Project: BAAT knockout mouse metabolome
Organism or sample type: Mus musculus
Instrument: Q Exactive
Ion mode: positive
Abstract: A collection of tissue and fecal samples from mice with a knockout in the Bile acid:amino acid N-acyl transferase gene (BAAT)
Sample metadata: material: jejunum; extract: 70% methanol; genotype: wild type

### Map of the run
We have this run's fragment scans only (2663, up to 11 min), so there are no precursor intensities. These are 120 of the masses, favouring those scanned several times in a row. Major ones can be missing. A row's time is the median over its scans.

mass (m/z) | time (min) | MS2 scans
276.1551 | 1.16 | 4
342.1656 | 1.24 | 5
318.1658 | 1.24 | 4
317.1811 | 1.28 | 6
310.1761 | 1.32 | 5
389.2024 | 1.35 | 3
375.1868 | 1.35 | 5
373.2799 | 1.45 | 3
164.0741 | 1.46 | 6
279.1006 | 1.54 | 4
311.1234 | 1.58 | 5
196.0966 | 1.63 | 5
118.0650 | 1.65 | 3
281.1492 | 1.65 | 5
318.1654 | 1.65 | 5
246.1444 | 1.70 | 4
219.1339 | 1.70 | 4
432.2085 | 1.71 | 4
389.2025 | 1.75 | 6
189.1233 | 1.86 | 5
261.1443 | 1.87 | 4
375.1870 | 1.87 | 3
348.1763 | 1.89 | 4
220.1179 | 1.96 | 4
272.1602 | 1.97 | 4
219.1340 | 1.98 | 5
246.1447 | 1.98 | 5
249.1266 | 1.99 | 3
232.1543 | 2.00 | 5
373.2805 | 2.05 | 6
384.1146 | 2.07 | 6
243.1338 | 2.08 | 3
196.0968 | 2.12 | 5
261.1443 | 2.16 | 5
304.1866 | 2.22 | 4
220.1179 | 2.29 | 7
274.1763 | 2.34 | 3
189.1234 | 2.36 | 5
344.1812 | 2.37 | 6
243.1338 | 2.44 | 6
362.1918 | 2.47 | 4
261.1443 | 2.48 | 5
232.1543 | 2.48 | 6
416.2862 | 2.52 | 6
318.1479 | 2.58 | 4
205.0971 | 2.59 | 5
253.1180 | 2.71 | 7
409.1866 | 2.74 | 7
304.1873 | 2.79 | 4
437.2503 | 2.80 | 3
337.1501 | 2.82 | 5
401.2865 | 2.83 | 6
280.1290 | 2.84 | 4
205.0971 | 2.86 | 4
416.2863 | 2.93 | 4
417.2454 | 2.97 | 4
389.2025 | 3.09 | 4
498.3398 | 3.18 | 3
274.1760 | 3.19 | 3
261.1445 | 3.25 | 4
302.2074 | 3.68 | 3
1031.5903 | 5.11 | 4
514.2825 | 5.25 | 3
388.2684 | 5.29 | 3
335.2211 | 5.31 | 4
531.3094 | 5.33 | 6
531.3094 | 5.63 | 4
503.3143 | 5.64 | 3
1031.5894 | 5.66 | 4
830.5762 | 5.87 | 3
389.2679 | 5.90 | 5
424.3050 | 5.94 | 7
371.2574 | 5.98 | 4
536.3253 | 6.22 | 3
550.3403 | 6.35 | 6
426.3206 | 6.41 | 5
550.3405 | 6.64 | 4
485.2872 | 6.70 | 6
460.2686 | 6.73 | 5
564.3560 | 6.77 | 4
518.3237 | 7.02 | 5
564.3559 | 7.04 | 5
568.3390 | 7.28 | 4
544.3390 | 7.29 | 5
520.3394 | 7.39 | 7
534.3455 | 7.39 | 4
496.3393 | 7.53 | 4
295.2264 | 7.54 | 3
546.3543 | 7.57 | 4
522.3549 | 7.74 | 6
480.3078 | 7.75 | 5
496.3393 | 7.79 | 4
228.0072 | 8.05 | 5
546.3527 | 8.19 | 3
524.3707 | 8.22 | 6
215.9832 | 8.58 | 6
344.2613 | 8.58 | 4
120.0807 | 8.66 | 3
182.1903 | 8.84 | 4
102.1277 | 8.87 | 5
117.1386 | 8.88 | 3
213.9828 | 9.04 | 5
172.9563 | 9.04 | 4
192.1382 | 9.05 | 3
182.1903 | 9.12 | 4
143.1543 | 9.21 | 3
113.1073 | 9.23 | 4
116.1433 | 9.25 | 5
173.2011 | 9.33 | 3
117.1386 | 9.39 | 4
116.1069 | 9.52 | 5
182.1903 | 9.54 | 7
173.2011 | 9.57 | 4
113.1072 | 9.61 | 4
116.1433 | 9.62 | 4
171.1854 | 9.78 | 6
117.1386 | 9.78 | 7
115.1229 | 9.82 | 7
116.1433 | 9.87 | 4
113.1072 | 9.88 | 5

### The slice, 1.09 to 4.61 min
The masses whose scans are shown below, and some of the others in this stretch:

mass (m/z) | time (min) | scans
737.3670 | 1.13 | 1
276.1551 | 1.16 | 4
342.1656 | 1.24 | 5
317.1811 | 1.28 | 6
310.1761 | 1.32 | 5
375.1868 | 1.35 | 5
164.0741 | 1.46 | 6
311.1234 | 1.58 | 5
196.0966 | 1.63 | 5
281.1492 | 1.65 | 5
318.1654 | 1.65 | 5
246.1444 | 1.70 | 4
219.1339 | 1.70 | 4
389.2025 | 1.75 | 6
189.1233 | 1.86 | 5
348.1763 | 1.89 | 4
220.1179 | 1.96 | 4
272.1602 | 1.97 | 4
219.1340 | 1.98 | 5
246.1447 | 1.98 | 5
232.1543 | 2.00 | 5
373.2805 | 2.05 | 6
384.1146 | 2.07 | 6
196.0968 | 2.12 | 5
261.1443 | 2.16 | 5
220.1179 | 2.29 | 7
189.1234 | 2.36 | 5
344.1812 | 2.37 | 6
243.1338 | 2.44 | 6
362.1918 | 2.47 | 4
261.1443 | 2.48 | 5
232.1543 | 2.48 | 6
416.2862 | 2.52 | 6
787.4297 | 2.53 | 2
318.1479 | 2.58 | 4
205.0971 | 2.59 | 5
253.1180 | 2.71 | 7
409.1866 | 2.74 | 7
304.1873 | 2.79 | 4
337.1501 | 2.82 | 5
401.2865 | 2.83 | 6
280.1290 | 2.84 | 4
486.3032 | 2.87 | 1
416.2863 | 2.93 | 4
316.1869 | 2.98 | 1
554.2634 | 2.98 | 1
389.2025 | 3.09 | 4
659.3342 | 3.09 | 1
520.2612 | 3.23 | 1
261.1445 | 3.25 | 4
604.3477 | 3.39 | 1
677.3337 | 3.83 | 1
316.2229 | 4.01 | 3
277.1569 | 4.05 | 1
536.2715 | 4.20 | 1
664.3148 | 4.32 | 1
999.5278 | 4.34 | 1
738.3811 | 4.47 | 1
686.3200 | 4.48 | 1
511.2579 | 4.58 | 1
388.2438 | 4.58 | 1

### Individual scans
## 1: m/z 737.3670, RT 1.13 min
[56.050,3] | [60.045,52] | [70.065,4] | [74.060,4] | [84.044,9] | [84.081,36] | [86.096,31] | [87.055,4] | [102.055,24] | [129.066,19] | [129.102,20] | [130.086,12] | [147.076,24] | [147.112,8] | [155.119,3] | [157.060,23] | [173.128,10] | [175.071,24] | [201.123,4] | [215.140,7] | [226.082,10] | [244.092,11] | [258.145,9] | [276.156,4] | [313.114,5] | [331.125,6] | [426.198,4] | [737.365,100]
Ion C29H53N8O14+, likely [M+H]+ of C29H52N8O14; structure open.
Ranked candidates for C29H52N8O14 [M+H]+:
CC(C)CC(NC(=O)C(CO)NC(=O)C(CO)NC(=O)C(CO)NC(=O)C(N)CO)C(=O)NC(CCC(=O)O)C(=O)NC(CCCCN)C(=O)O (in silico) (12%)
something else (88%)
Assigned peaks:
m/z 56.050 C3H6N+
m/z 60.045 C2H6NO+
m/z 70.065 C4H8N+
m/z 74.060 C3H8NO+
m/z 84.044 C4H6NO+
m/z 84.081 C5H10N+
m/z 86.096 C5H12N+
m/z 87.055 C3H7N2O+
m/z 102.055 C4H8NO2+
m/z 129.066 C5H9N2O2+
m/z 129.102 C6H13N2O+
m/z 130.086 C6H12NO2+
m/z 147.076 C5H11N2O3+
m/z 147.112 C6H15N2O2+
m/z 157.060 C6H9N2O3+
m/z 173.128 C8H17N2O2+
m/z 175.071 C6H11N2O4+
m/z 201.123 C9H17N2O3+
m/z 215.140 C10H19N2O3+
m/z 226.082 C9H12N3O4+
m/z 244.092 C9H14N3O5+
m/z 258.145 C11H20N3O4+
m/z 737.365 precursor

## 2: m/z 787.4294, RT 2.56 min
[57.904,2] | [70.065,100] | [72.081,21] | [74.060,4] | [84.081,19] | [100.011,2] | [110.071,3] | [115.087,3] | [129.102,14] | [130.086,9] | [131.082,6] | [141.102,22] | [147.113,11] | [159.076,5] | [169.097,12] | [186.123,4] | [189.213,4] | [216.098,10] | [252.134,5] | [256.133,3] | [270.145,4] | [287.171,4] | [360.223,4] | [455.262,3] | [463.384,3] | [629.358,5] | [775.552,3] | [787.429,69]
Ion C33H59N10O12+, likely [M+H]+ of C33H58N10O12; structure open.
Assigned peaks:
m/z 70.065 C4H8N+
m/z 72.081 C4H10N+
m/z 74.060 C3H8NO+
m/z 84.081 C5H10N+
m/z 129.102 C6H13N2O+
m/z 130.086 C6H12NO2+
m/z 131.082 C5H11N2O2+
m/z 141.102 C7H13N2O+
m/z 147.113 C6H15N2O2+
m/z 159.076 C6H11N2O3+
m/z 169.097 C8H13N2O2+
m/z 216.098 C8H14N3O4+
m/z 252.134 C12H18N3O3+
m/z 270.145 C12H20N3O4+
m/z 287.171 C12H23N4O4+
m/z 360.223 C15H30N5O5+
m/z 629.358 C22H49N10O11+ (C11H10O lost)
m/z 787.429 precursor

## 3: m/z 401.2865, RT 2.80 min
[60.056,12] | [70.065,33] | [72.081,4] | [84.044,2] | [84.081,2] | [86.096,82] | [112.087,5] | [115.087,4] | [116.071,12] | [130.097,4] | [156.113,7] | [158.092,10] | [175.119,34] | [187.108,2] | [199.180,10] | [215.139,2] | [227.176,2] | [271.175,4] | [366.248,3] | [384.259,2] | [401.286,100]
isoleucylleucylarginine, CCC(C)C(N)C(=O)NC(CC(C)C)C(=O)NC(CCCN=C(N)N)C(=O)O or a close isomer (C18H36N6O4, [M+H]+). Likely class: Polypeptides.
Assigned peaks:
m/z 70.065 C4H8N+
m/z 72.081 C4H10N+
m/z 86.096 C5H12N+
m/z 112.087 C5H10N3+
m/z 115.087 C5H11N2O+
m/z 116.071 C5H10NO2+
m/z 130.097 C5H12N3O+
m/z 156.113 C7H14N3O+
m/z 158.092 C6H12N3O2+
m/z 175.119 C6H15N4O2+
m/z 199.180 C11H23N2O+
m/z 271.175 C12H23N4O3+ (C6H14N2O lost)
m/z 401.286 precursor

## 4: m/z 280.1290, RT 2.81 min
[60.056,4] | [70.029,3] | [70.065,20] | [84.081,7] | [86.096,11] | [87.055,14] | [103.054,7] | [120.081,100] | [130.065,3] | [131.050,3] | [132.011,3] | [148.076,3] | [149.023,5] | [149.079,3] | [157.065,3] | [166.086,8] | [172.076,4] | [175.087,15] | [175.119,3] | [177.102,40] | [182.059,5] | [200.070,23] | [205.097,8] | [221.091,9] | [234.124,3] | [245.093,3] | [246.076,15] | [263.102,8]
Ion C13H18N3O4+, likely [M+H]+ of C13H17N3O4; structure open. Likely class: Carboxylic acids and derivatives.
Ranked candidates for C13H17N3O4 [M+H]+:
asparaginyl-phenylalanine, NC(=O)CC(N)C(=O)NC(Cc1ccccc1)C(=O)O (12%)
Gly-Phe-Gly, NCC(=O)NC(Cc1ccccc1)C(=O)NCC(=O)O (5%)
something else (83%)
Assigned peaks:
m/z 70.065 C4H8N+
m/z 84.081 C5H10N+ (C8H8N2O4 lost)
m/z 86.096 C5H12N+ (C8H6N2O4 lost)
m/z 87.055 C3H7N2O+ (C10H11NO3 lost)
m/z 103.054 C8H7+ (C5H11N3O4 lost)
m/z 120.081 C8H10N+ (C5H8N2O4 lost)
m/z 149.023 C8H5O3+ (C5H13N3O lost)
m/z 166.086 C9H12NO2+ (C4H6N2O2 lost)
m/z 175.087 C10H11N2O+ (C3H7NO3 lost)
m/z 177.102 C10H13N2O+ (C3H5NO3 lost)
m/z 182.059 C12H8NO+
m/z 200.070 C12H10NO2+
m/z 205.097 C11H13N2O2+ (C2H5NO2 lost)
m/z 221.091 C11H13N2O3+ (C2H5NO lost)
m/z 263.102 C13H15N2O4+ (NH3 lost)

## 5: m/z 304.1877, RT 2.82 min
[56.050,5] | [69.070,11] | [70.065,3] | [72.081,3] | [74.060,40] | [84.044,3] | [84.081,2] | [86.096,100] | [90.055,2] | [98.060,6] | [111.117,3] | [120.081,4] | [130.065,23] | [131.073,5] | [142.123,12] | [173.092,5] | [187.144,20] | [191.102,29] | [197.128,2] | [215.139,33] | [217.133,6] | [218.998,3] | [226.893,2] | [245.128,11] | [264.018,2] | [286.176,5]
Ion C13H26N3O5+, likely [M+H]+ of C13H25N3O5; structure open.
Ranked candidates for C13H25N3O5 [M+H]+:
Ile-Thr-Ala, CCC(C)C(N)C(=O)NC(C(=O)NC(C)C(=O)O)C(C)O (47%)
something else (53%)
Assigned peaks:
m/z 56.050 C3H6N+
m/z 69.070 C5H9+
m/z 74.060 C3H8NO+
m/z 86.096 C5H12N+
m/z 98.060 C5H8NO+
m/z 130.065 C9H8N+
m/z 142.123 C8H16NO+ (C5H10N2O4 lost)
m/z 173.092 C7H13N2O3+ (C6H13NO2 lost)
m/z 187.144 C9H19N2O2+ (C4H7NO3 lost)
m/z 191.102 C7H15N2O4+ (C6H11NO lost)
m/z 215.139 C10H19N2O3+ (C3H7NO2 lost)
m/z 286.176 C13H24N3O4+ (H2O lost)

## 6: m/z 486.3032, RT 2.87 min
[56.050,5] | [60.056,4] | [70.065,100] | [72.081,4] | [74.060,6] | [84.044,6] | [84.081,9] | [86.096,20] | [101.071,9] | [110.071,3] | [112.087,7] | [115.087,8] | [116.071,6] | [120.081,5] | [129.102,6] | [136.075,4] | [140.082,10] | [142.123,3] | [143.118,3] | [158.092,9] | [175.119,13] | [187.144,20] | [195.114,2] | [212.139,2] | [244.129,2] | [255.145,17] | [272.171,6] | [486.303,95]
Ion C21H40N7O6+, likely [M+H]+ of C21H39N7O6; structure open. Likely class: Polypeptides.
Assigned peaks:
m/z 56.050 C3H6N+
m/z 70.065 C4H8N+
m/z 74.060 C3H8NO+
m/z 84.044 C4H6NO+
m/z 84.081 C5H10N+
m/z 86.096 C5H12N+
m/z 101.071 C4H9N2O+
m/z 112.087 C5H10N3+
m/z 115.087 C5H11N2O+
m/z 116.071 C5H10NO2+
m/z 120.081 C8H10N+
m/z 129.102 C6H13N2O+
m/z 140.082 C6H10N3O+
m/z 158.092 C6H12N3O2+
m/z 175.119 C6H15N4O2+
m/z 187.144 C9H19N2O2+
m/z 255.145 C11H19N4O3+
m/z 272.171 C11H22N5O3+
m/z 486.303 precursor

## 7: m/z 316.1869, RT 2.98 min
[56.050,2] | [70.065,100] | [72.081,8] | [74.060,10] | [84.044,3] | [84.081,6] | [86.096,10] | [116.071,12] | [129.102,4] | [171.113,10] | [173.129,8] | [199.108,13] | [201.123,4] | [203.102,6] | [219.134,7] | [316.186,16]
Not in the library, but it fragments like Pro-ile (CCC(C)C(NC(=O)C1CCCN1)C(=O)O) offset by +87.0320 = +C3H5NO2. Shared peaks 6, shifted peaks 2. Formula C14H25N3O5, [M+H]+. The scaffold is a hypothesis.
Assigned peaks:
m/z 70.065 C4H8N+
m/z 72.081 C4H10N+
m/z 84.044 C4H6NO+
m/z 84.081 C5H10N+
m/z 86.096 C5H12N+
m/z 116.071 C5H10NO2+
m/z 129.102 C6H13N2O+ (C8H13NO4 lost)
m/z 171.113 C8H15N2O2+ (C6H11NO3 lost)
m/z 173.129 C8H17N2O2+ (C6H9NO3 lost)
m/z 203.102 C8H15N2O4+ (C6H11NO lost)
m/z 219.134 C9H19N2O4+ (C5H7NO lost)
m/z 316.186 precursor

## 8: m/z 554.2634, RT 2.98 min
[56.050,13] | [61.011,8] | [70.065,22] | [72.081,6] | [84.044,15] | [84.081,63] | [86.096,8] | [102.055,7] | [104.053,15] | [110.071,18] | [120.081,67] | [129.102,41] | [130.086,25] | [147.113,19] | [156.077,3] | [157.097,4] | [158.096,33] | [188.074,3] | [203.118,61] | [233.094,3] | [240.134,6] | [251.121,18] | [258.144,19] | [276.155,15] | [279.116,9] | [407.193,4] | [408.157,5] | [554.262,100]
Ion C25H40N5O7S+, likely [M+H]+ of C25H39N5O7S; structure open. Likely class: Polypeptides.
Ranked candidates for C25H39N5O7S [M+H]+:
CSCCC(NC(=O)C(N)Cc1ccccc1)C(=O)NC(CCC(=O)O)C(=O)NC(CCCCN)C(=O)O (in silico) (21%)
something else (79%)
Assigned peaks:
m/z 56.050 C3H6N+
m/z 61.011 C2H5S+
m/z 70.065 C4H8N+
m/z 72.081 C4H10N+
m/z 84.044 C4H6NO+
m/z 84.081 C5H10N+
m/z 86.096 C5H12N+
m/z 102.055 C4H8NO2+
m/z 104.053 C4H10NS+
m/z 110.071 C5H8N3+
m/z 120.081 C8H10N+
m/z 129.102 C6H13N2O+
m/z 130.086 C6H12NO2+
m/z 147.113 C6H15N2O2+
m/z 156.077 C6H10N3O2+
m/z 157.097 C7H13N2O2+
m/z 158.096 C11H12N+
m/z 188.074 C8H14NO2S+
m/z 203.118 C12H15N2O+
m/z 240.134 C11H18N3O3+
m/z 251.121 C13H19N2OS+
m/z 258.144 C11H20N3O4+
m/z 276.155 C11H22N3O5+
m/z 554.262 precursor

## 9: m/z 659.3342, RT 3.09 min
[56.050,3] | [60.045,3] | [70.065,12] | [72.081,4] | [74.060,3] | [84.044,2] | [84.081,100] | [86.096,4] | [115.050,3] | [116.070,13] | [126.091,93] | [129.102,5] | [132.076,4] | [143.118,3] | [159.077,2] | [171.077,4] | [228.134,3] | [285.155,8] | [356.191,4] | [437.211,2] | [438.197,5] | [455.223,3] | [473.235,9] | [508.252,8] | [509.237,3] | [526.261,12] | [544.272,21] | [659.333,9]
Ion C27H47N8O11+, likely [M+H]+ of C27H46N8O11; structure open. Likely class: Polypeptides.
Assigned peaks:
m/z 70.065 C4H8N+
m/z 84.081 C5H10N+
m/z 86.096 C5H12N+
m/z 116.070 C5H10NO2+
m/z 126.091 C7H12NO+
m/z 129.102 C6H13N2O+
m/z 171.077 C7H11N2O3+
m/z 473.235 C19H33N6O8+ (C8H14N2O3 lost)
m/z 526.261 C22H36N7O8+ (C5H11NO3 lost)
m/z 544.272 C22H38N7O9+ (C5H9NO2 lost)
m/z 659.333 precursor

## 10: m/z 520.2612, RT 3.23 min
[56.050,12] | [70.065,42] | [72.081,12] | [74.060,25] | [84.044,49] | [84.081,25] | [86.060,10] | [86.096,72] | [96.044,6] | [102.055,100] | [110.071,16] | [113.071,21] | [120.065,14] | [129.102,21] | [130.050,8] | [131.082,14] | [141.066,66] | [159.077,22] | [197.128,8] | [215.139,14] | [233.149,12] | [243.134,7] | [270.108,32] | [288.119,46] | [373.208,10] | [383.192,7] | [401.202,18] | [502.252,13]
Ion C21H38N5O10+, likely [M+H]+ of C21H37N5O10; structure open. Likely class: Polypeptides.
Ranked candidates for C21H37N5O10 [M+H]+:
CC(C)CC(NC(=O)C(CCC(=O)O)NC(=O)C(NC(=O)CN)C(C)O)C(=O)NC(C(=O)O)C(C)O (in silico) (14%)
something else (86%)
Assigned peaks:
m/z 56.050 C3H6N+
m/z 70.065 C4H8N+
m/z 72.081 C4H10N+
m/z 74.060 C3H8NO+
m/z 84.044 C4H6NO+
m/z 84.081 C5H10N+
m/z 86.060 C4H8NO+
m/z 86.096 C5H12N+
m/z 96.044 C5H6NO+
m/z 102.055 C4H8NO2+
m/z 110.071 C5H8N3+
m/z 113.071 C5H9N2O+
m/z 120.065 C4H10NO3+
m/z 129.102 C6H13N2O+
m/z 130.050 C5H8NO3+
m/z 131.082 C5H11N2O2+
m/z 141.066 C6H9N2O2+
m/z 159.077 C6H11N2O3+
m/z 197.128 C10H17N2O2+
m/z 215.139 C10H19N2O3+
m/z 233.149 C10H21N2O4+
m/z 243.134 C11H19N2O4+
m/z 270.108 C11H16N3O5+
m/z 288.119 C11H18N3O6+
m/z 373.208 C16H29N4O6+ (C5H9NO4 lost)
m/z 401.202 C17H29N4O7+ (C4H9NO3 lost)
m/z 502.252 C21H36N5O9+ (H2O lost)

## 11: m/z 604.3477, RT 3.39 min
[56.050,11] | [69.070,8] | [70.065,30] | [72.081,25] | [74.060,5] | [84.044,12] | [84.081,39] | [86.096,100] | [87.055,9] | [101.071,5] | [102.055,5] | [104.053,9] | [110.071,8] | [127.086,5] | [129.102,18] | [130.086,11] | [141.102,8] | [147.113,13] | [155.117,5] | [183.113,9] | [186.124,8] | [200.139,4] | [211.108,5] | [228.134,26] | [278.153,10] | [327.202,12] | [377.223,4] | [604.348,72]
Ion C26H50N7O7S+, likely [M+H]+ of C26H49N7O7S; structure open.
Assigned peaks:
m/z 56.050 C3H6N+
m/z 69.070 C5H9+
m/z 70.065 C4H8N+
m/z 72.081 C4H10N+
m/z 74.060 C3H8NO+
m/z 84.044 C4H6NO+
m/z 84.081 C5H10N+
m/z 86.096 C5H12N+
m/z 87.055 C3H7N2O+
m/z 101.071 C4H9N2O+
m/z 102.055 C4H8NO2+
m/z 104.053 C4H10NS+
m/z 110.071 C5H8N3+
m/z 127.086 C6H11N2O+
m/z 129.102 C6H13N2O+
m/z 130.086 C6H12NO2+
m/z 141.102 C7H13N2O+
m/z 147.113 C6H15N2O2+
m/z 155.117 C8H15N2O+
m/z 183.113 C9H15N2O2+
m/z 186.124 C8H16N3O2+
m/z 211.108 C10H15N2O3+
m/z 228.134 C10H18N3O3+
m/z 327.202 C15H27N4O4+
m/z 604.348 precursor

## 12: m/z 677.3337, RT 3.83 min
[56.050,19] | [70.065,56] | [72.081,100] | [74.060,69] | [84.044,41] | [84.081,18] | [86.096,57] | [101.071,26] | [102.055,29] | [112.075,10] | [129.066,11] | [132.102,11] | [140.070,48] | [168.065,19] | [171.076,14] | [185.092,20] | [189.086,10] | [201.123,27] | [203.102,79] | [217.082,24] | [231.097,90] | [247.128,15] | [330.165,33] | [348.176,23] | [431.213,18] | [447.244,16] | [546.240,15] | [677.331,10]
Ion C28H49N6O13+, likely [M+H]+ of C28H48N6O13; structure open. Likely class: Carboxylic acids and derivatives.
Ranked candidates for C28H48N6O13 [M+H]+:
CC(C)CC(NC(=O)C(CC(=O)O)NC(=O)C(NC(=O)C(NC(=O)C(CCC(=O)O)NC(=O)C(N)C(C)O)C(C)C)C(C)O)C(=O)O (in silico) (14%)
something else (86%)
Assigned peaks:
m/z 56.050 C3H6N+
m/z 70.065 C4H8N+
m/z 72.081 C4H10N+
m/z 74.060 C3H8NO+
m/z 84.044 C4H6NO+
m/z 84.081 C5H10N+
m/z 86.096 C5H12N+
m/z 101.071 C4H9N2O+
m/z 102.055 C4H8NO2+
m/z 112.075 C6H10NO+
m/z 129.066 C5H9N2O2+
m/z 132.102 C6H14NO2+
m/z 140.070 C7H10NO2+
m/z 168.065 C8H10NO3+
m/z 171.076 C7H11N2O3+
m/z 185.092 C8H13N2O3+
m/z 189.086 C7H13N2O4+
m/z 201.123 C9H17N2O3+
m/z 203.102 C8H15N2O4+
m/z 217.082 C8H13N2O5+
m/z 231.097 C9H15N2O5+
m/z 247.128 C10H19N2O5+
m/z 330.165 C14H24N3O6+
m/z 348.176 C14H26N3O7+
m/z 546.240 C22H36N5O11+ (C6H13NO2 lost)
m/z 677.331 precursor

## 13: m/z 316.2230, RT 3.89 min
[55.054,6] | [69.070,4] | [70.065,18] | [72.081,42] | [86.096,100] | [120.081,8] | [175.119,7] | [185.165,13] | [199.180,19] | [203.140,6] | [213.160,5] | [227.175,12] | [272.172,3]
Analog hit: H-Leu-Ile-OH | CCC(C)C(NC(=O)C(N)CC(C)C)C(=O)O | [M+H]+ | delta +71.0371 | +C3H5NO. (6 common, 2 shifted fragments) So [M+H]+ of C15H29N3O4. The scaffold is a hypothesis.
Assigned peaks:
m/z 55.054 C4H7+
m/z 69.070 C5H9+
m/z 70.065 C4H8N+
m/z 72.081 C4H10N+
m/z 86.096 C5H12N+
m/z 120.081 C8H10N+
m/z 185.165 C10H21N2O+ (C5H9NO3 lost)
m/z 199.180 C11H23N2O+ (C4H7NO3 lost)

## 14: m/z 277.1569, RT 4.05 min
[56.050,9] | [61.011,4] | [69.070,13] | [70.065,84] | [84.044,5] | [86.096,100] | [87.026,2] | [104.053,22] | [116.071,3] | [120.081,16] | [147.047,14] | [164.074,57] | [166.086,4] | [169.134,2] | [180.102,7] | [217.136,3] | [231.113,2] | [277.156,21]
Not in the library, but it fragments like Leu-met (CSCCC(NC(=O)C(N)CC(C)C)C(=O)O) offset by +14.0157 = +CH2. (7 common, 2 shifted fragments) Likely C12H24N2O3S, observed as [M+H]+. Most simply one more CH2 (methylated form or homolog), position undetermined. The formula is firmer than the structure.
Assigned peaks:
m/z 56.050 C3H6N+
m/z 69.070 C5H9+
m/z 70.065 C4H8N+
m/z 84.044 C4H6NO+ (C8H19NO2S lost)
m/z 86.096 C5H12N+ (C7H13NO3S lost)
m/z 104.053 C4H10NS+ (C8H15NO3 lost)
m/z 116.071 C5H10NO2+ (C7H15NOS lost)
m/z 120.081 C8H10N+
m/z 147.047 C6H11O2S+ (C6H14N2O lost)
m/z 164.074 C6H14NO2S+ (C6H11NO lost)
m/z 169.134 C9H17N2O+ (C3H8O2S lost)
m/z 277.156 precursor

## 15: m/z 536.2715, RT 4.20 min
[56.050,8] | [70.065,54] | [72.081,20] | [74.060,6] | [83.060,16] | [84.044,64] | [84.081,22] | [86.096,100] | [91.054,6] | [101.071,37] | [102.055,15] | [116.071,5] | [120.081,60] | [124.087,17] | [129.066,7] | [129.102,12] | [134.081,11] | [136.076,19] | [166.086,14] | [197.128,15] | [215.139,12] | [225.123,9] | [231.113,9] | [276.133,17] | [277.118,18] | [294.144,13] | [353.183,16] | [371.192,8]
Ion C25H38N5O8+, likely [M+H]+ of C25H37N5O8; structure open.
Ranked candidates for C25H37N5O8 [M+H]+:
CC(C)CC(NC(=O)C(N)CCC(=O)O)C(=O)NC(CCC(N)=O)C(=O)NC(Cc1ccccc1)C(=O)O (in silico) (15%)
something else (85%)
Assigned peaks:
m/z 56.050 C3H6N+
m/z 70.065 C4H8N+
m/z 72.081 C4H10N+
m/z 74.060 C3H8NO+
m/z 83.060 C4H7N2+
m/z 84.044 C4H6NO+
m/z 84.081 C5H10N+
m/z 86.096 C5H12N+
m/z 91.054 C7H7+
m/z 101.071 C4H9N2O+
m/z 102.055 C4H8NO2+
m/z 116.071 C5H10NO2+
m/z 120.081 C8H10N+
m/z 124.087 C6H10N3+
m/z 129.066 C5H9N2O2+
m/z 129.102 C6H13N2O+
m/z 134.081 C5H12NO3+
m/z 136.076 C8H10NO+
m/z 166.086 C9H12NO2+
m/z 197.128 C10H17N2O2+
m/z 215.139 C10H19N2O3+
m/z 225.123 C11H17N2O3+
m/z 231.113 C13H15N2O2+
m/z 276.133 C14H18N3O3+
m/z 277.118 C14H17N2O4+
m/z 294.144 C14H20N3O4+
m/z 353.183 C16H25N4O5+ (C9H13NO3 lost)
m/z 371.192 C16H27N4O6+ (C9H11NO2 lost)

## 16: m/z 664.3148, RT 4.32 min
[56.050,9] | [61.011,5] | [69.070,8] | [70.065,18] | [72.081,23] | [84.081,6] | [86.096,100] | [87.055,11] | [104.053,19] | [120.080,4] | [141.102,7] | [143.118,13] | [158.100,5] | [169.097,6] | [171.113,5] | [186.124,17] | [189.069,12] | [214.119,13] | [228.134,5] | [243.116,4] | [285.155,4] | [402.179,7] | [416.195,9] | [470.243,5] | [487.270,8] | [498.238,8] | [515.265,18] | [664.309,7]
Ion C27H50N7O8S2+, likely [M+H]+ of C27H49N7O8S2; structure open. Likely class: Carboxylic acids and derivatives.
Ranked candidates for C27H49N7O8S2 [M+H]+:
CCC(C)C(NC(=O)CNC(=O)C(N)CCSC)C(=O)NC(CC(N)=O)C(=O)NC(C(=O)NC(CCSC)C(=O)O)C(C)C (in silico) (12%)
something else (88%)
Assigned peaks:
m/z 56.050 C3H6N+
m/z 61.011 C2H5S+
m/z 69.070 C5H9+
m/z 70.065 C4H8N+
m/z 72.081 C4H10N+
m/z 84.081 C5H10N+
m/z 86.096 C5H12N+
m/z 87.055 C3H7N2O+
m/z 104.053 C4H10NS+
m/z 120.080 C8H10N+
m/z 141.102 C7H13N2O+
m/z 143.118 C7H15N2O+
m/z 158.100 C8H16NS+
m/z 169.097 C8H13N2O2+
m/z 171.113 C8H15N2O2+
m/z 186.124 C8H16N3O2+
m/z 214.119 C9H16N3O3+
m/z 228.134 C10H18N3O3+
m/z 402.179 C16H28N5O5S+
m/z 416.195 C17H30N5O5S+
m/z 470.243 C21H36N5O5S+ (C6H14N2O3S lost)
m/z 487.270 C21H39N6O5S+ (C6H11NO3S lost)
m/z 498.238 C22H36N5O6S+ (C5H14N2O2S lost)
m/z 515.265 C22H39N6O6S+ (C5H11NO2S lost)
m/z 664.309 precursor

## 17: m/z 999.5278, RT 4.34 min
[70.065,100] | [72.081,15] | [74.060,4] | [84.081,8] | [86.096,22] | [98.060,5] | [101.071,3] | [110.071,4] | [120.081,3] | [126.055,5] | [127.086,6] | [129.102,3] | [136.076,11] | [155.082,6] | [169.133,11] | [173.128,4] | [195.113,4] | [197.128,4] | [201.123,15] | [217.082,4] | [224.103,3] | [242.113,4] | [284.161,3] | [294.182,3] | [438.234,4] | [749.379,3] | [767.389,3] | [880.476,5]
Small ions: 169.133 C9H17N2O+, 155.082 C7H11N2O2+, 136.076 C8H10NO+, 127.086 C6H11N2O+, 126.055 C6H8NO2+, 98.060 C5H8NO+, 86.096 C5H12N+, 84.081 C5H10N+, 72.081 C4H10N+, 70.065 C4H8N+. Often a marker: 86.096 (leucine or isoleucine immonium), 70.065 (proline immonium); isomers are possible.

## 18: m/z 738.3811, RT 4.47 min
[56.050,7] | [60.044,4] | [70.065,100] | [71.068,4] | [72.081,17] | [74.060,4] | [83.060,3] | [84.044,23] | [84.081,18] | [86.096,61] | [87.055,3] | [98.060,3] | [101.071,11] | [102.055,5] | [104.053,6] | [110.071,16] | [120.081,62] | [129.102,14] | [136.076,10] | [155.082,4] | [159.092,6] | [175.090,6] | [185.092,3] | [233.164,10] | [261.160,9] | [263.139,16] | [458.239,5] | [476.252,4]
Ion C37H52N7O9+, likely [M+H]+ of C37H51N7O9; structure open. Likely class: Carboxylic acids and derivatives.
Ranked candidates for C37H51N7O9 [M+H]+:
CC(C)CC(NC(=O)C(N)Cc1ccccc1)C(=O)NC(CO)C(=O)NC(CCC(N)=O)C(=O)N1CCCC1C(=O)NC(Cc1ccccc1)C(=O)O (in silico) (11%)
something else (89%)
Assigned peaks:
m/z 56.050 C3H6N+
m/z 70.065 C4H8N+
m/z 72.081 C4H10N+
m/z 74.060 C3H8NO+
m/z 84.044 C4H6NO+
m/z 84.081 C5H10N+
m/z 86.096 C5H12N+
m/z 101.071 C4H9N2O+
m/z 102.055 C4H8NO2+
m/z 110.071 C5H8N3+
m/z 120.081 C8H10N+
m/z 129.102 C6H13N2O+
m/z 136.076 C8H10NO+
m/z 159.092 C10H11N2+
m/z 233.164 C14H21N2O+
m/z 261.160 C15H21N2O2+
m/z 263.139 C14H19N2O3+

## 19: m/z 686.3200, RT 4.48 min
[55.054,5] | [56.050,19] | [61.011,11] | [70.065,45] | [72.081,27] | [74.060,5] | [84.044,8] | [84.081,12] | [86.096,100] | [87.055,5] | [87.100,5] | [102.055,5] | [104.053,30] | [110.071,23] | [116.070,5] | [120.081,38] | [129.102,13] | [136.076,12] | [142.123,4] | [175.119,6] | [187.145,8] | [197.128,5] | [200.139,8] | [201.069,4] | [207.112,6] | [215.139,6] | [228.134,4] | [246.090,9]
Small ions: 136.076 C8H10NO+, 129.102 C6H13N2O+, 120.081 C8H10N+, 116.070 C5H10NO2+, 110.071 C5H8N3+, 102.055 C4H8NO2+, 87.055 C3H7N2O+, 86.096 C5H12N+, 84.081 C5H10N+, 84.044 C4H6NO+, 72.081 C4H10N+, 70.065 C4H8N+, 56.050 C3H6N+. Often a marker: 120.081 (phenylalanine immonium), 110.071 (histidine immonium), 70.065 (proline immonium); isomers are possible.

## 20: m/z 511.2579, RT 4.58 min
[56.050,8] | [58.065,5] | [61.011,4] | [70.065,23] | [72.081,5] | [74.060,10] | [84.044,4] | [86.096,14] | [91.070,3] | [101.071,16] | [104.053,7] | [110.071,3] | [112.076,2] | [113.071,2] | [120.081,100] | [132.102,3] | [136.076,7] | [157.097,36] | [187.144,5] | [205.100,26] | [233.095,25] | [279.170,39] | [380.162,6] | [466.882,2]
Ion C24H39N4O6S+, likely [M+H]+ of C24H38N4O6S; structure open. Likely class: Polypeptides.
Assigned peaks:
m/z 56.050 C3H6N+
m/z 58.065 C3H8N+
m/z 61.011 C2H5S+
m/z 70.065 C4H8N+
m/z 72.081 C4H10N+
m/z 74.060 C3H8NO+
m/z 84.044 C4H6NO+
m/z 86.096 C5H12N+
m/z 101.071 C4H9N2O+
m/z 104.053 C4H10NS+
m/z 120.081 C8H10N+
m/z 136.076 C8H10NO+
m/z 157.097 C7H13N2O2+
m/z 187.144 C9H19N2O2+
m/z 279.170 C15H23N2O3+

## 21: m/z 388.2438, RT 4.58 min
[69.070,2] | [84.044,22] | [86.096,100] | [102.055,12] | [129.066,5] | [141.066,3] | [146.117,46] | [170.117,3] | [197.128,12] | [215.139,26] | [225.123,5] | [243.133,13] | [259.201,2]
Ion C18H34N3O6+, likely [M+H]+ of C18H33N3O6; structure open. Likely class: Polypeptides.
Assigned peaks:
m/z 84.044 C4H6NO+
m/z 86.096 C5H12N+
m/z 102.055 C4H8NO2+
m/z 129.066 C5H9N2O2+
m/z 146.117 C7H16NO2+
m/z 197.128 C10H17N2O2+ (C8H17NO4 lost)
m/z 215.139 C10H19N2O3+ (C8H15NO3 lost)
m/z 225.123 C11H17N2O3+ (C7H17NO3 lost)
m/z 243.133 C11H19N2O4+ (C7H15NO2 lost)

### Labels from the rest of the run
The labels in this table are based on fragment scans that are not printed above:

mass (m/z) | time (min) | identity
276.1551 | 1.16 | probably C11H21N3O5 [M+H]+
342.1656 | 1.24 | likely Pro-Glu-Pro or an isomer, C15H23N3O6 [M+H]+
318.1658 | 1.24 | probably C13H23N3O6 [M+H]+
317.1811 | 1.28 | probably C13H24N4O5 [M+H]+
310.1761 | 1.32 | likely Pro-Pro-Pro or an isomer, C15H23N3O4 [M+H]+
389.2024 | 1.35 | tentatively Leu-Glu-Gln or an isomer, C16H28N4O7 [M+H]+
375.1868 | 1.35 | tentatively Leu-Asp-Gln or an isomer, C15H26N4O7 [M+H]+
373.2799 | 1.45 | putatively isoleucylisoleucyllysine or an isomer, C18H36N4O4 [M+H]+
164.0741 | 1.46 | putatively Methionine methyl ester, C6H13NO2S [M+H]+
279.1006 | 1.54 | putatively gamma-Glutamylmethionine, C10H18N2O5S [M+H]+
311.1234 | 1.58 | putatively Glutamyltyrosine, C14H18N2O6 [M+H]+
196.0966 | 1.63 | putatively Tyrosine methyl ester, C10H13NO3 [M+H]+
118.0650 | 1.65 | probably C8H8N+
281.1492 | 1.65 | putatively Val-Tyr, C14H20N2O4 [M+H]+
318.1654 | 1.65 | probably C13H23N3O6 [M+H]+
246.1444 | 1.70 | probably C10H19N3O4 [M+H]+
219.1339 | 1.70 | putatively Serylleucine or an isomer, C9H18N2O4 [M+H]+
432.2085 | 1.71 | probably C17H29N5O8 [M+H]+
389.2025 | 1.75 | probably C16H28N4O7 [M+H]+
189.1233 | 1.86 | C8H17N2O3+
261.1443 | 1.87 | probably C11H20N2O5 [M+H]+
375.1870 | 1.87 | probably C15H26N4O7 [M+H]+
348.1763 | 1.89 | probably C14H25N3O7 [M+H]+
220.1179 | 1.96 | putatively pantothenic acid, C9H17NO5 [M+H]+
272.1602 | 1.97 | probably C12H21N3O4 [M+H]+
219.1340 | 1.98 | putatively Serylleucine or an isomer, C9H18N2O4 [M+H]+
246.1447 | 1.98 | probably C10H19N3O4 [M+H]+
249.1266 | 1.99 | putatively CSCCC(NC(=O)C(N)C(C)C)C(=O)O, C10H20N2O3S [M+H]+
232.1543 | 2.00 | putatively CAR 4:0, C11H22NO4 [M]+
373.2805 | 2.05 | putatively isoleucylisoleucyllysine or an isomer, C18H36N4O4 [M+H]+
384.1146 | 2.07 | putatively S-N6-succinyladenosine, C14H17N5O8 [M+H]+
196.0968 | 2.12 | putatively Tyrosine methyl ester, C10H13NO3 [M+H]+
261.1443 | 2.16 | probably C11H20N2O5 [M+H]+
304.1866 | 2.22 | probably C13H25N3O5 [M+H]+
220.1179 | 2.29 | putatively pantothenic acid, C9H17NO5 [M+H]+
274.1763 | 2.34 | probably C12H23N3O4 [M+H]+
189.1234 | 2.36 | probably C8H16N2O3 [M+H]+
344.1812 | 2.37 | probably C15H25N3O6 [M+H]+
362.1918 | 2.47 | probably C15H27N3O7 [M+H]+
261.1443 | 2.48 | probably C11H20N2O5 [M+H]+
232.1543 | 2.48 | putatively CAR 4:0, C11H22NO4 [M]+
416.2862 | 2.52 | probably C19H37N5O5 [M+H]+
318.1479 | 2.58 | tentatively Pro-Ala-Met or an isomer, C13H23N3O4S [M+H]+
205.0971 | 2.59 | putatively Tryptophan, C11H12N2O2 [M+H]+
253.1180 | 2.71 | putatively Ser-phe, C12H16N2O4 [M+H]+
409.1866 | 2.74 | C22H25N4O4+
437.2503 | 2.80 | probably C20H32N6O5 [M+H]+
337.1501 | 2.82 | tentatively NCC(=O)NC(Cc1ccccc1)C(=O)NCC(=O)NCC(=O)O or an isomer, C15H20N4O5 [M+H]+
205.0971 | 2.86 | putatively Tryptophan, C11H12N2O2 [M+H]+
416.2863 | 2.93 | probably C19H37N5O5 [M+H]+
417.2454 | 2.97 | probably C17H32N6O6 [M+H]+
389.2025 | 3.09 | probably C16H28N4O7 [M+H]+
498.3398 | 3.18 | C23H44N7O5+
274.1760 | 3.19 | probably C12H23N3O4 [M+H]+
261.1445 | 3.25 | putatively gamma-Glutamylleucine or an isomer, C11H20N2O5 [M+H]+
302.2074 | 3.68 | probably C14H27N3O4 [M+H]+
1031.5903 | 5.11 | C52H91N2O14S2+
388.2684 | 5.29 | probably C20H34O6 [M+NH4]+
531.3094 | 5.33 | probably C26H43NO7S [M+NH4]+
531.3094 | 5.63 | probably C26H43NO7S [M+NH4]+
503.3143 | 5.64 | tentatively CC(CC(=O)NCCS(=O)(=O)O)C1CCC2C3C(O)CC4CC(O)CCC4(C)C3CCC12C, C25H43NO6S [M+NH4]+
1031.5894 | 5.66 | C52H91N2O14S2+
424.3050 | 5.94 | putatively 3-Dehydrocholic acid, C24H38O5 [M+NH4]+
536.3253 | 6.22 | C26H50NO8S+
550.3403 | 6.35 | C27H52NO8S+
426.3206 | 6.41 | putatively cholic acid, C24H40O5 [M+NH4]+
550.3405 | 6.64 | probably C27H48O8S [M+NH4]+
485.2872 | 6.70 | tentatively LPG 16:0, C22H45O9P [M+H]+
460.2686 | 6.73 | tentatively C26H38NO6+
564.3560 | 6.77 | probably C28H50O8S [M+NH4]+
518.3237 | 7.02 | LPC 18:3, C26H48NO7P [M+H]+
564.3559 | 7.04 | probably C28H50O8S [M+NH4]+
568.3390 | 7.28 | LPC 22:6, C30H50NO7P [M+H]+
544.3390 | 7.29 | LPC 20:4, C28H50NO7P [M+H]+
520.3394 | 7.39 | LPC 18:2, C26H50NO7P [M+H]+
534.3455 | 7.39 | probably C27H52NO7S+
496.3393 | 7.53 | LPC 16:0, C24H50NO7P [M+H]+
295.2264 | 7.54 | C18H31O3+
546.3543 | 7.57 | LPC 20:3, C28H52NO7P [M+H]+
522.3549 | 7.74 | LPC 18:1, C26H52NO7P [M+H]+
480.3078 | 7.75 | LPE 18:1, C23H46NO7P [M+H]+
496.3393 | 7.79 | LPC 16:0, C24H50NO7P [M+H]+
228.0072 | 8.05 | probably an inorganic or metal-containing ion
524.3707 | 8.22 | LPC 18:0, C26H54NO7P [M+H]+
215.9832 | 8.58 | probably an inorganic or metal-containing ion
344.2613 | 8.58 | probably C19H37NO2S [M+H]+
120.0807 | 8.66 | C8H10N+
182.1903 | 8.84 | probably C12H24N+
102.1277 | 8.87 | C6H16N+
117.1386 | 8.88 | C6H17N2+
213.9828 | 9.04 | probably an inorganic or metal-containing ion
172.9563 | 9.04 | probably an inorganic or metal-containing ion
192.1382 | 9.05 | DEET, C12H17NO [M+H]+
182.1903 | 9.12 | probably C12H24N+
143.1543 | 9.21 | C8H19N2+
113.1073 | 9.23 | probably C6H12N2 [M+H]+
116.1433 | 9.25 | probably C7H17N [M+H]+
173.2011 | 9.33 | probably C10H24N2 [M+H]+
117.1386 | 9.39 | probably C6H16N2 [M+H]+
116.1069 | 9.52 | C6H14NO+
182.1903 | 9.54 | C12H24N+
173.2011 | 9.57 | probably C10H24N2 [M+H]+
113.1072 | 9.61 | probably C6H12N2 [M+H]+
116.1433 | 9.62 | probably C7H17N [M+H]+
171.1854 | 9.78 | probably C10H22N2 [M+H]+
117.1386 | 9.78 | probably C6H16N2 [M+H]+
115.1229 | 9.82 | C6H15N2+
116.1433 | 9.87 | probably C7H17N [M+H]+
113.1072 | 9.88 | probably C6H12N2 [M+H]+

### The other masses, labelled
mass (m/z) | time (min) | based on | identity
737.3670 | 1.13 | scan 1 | probably C29H52N8O14 [M+H]+
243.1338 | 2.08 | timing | probably [M+H-H2O]+ of the molecule that gives 261.1443 (C11H20N2O5)
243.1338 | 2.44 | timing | probably [M+H-H2O]+ of the molecule that gives 261.1443 (C11H20N2O5)
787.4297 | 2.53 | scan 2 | probably C33H58N10O12 [M+H]+
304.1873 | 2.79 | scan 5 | probably C13H25N3O5 [M+H]+
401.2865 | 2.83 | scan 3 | isoleucylleucylarginine or an isomer, C18H36N6O4 [M+H]+
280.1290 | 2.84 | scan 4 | probably C13H17N3O4 [M+H]+
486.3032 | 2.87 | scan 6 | probably C21H39N7O6 [M+H]+
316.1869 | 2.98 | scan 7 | probably C14H25N3O5 [M+H]+
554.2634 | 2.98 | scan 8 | probably C25H39N5O7S [M+H]+
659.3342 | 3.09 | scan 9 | probably C27H46N8O11 [M+H]+
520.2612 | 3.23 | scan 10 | probably C21H37N5O10 [M+H]+
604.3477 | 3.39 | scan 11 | probably C26H49N7O7S [M+H]+
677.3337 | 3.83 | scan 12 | probably C28H48N6O13 [M+H]+
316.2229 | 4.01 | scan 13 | probably C15H29N3O4 [M+H]+
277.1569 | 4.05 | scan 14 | probably C12H24N2O3S [M+H]+
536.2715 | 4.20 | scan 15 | probably C25H37N5O8 [M+H]+
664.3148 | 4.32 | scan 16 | probably C27H49N7O8S2 [M+H]+
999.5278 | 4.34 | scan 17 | unknown
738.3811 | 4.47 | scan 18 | probably C37H51N7O9 [M+H]+
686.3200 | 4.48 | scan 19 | unknown
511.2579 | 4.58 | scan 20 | probably C24H38N4O6S [M+H]+
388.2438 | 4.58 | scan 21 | probably C18H33N3O6 [M+H]+
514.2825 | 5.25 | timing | probably [M+H]+ of the molecule that gives 531.3094 (C26H43NO7S)
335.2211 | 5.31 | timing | probably [M+H-2H2O]+ of the molecule that gives 388.2684 (C20H34O6)
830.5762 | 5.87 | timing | probably [2M+NH4]+ of the molecule that gives 424.3050 (putatively 3-Dehydrocholic acid)
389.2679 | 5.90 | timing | probably [M+H-H2O]+ of the molecule that gives 424.3050 (putatively 3-Dehydrocholic acid)
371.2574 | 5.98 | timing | probably [M+H-2H2O]+ of the molecule that gives 424.3050 (putatively 3-Dehydrocholic acid)
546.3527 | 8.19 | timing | probably [M+Na]+ of the molecule that gives 524.3707 (LPC 18:0)

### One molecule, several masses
- At 2.16 min, 2 masses probably come from one molecule, C11H20N2O5: 261.1443 [M+H]+ and 243.1338 [M+H-H2O]+.
- At 2.48 min, 2 masses probably come from one molecule, C11H20N2O5: 261.1443 [M+H]+ and 243.1338 [M+H-H2O]+.
- At 5.29 min, 2 masses probably come from one molecule, C20H34O6: 388.2684 [M+NH4]+ and 335.2211 [M+H-2H2O]+.
- At 5.33 min, 2 masses probably come from one molecule, C26H43NO7S: 531.3094 [M+NH4]+ and 514.2825 [M+H]+.
- At 5.94 min, 4 masses probably come from one molecule, putatively 3-Dehydrocholic acid (C24H38O5): 424.3050 [M+NH4]+, 389.2679 [M+H-H2O]+, 371.2574 [M+H-2H2O]+ and 830.5762 [2M+NH4]+.
- At 8.22 min, 2 masses probably come from one molecule, LPC 18:0 (C26H54NO7P): 524.3707 [M+H]+ and 546.3527 [M+Na]+.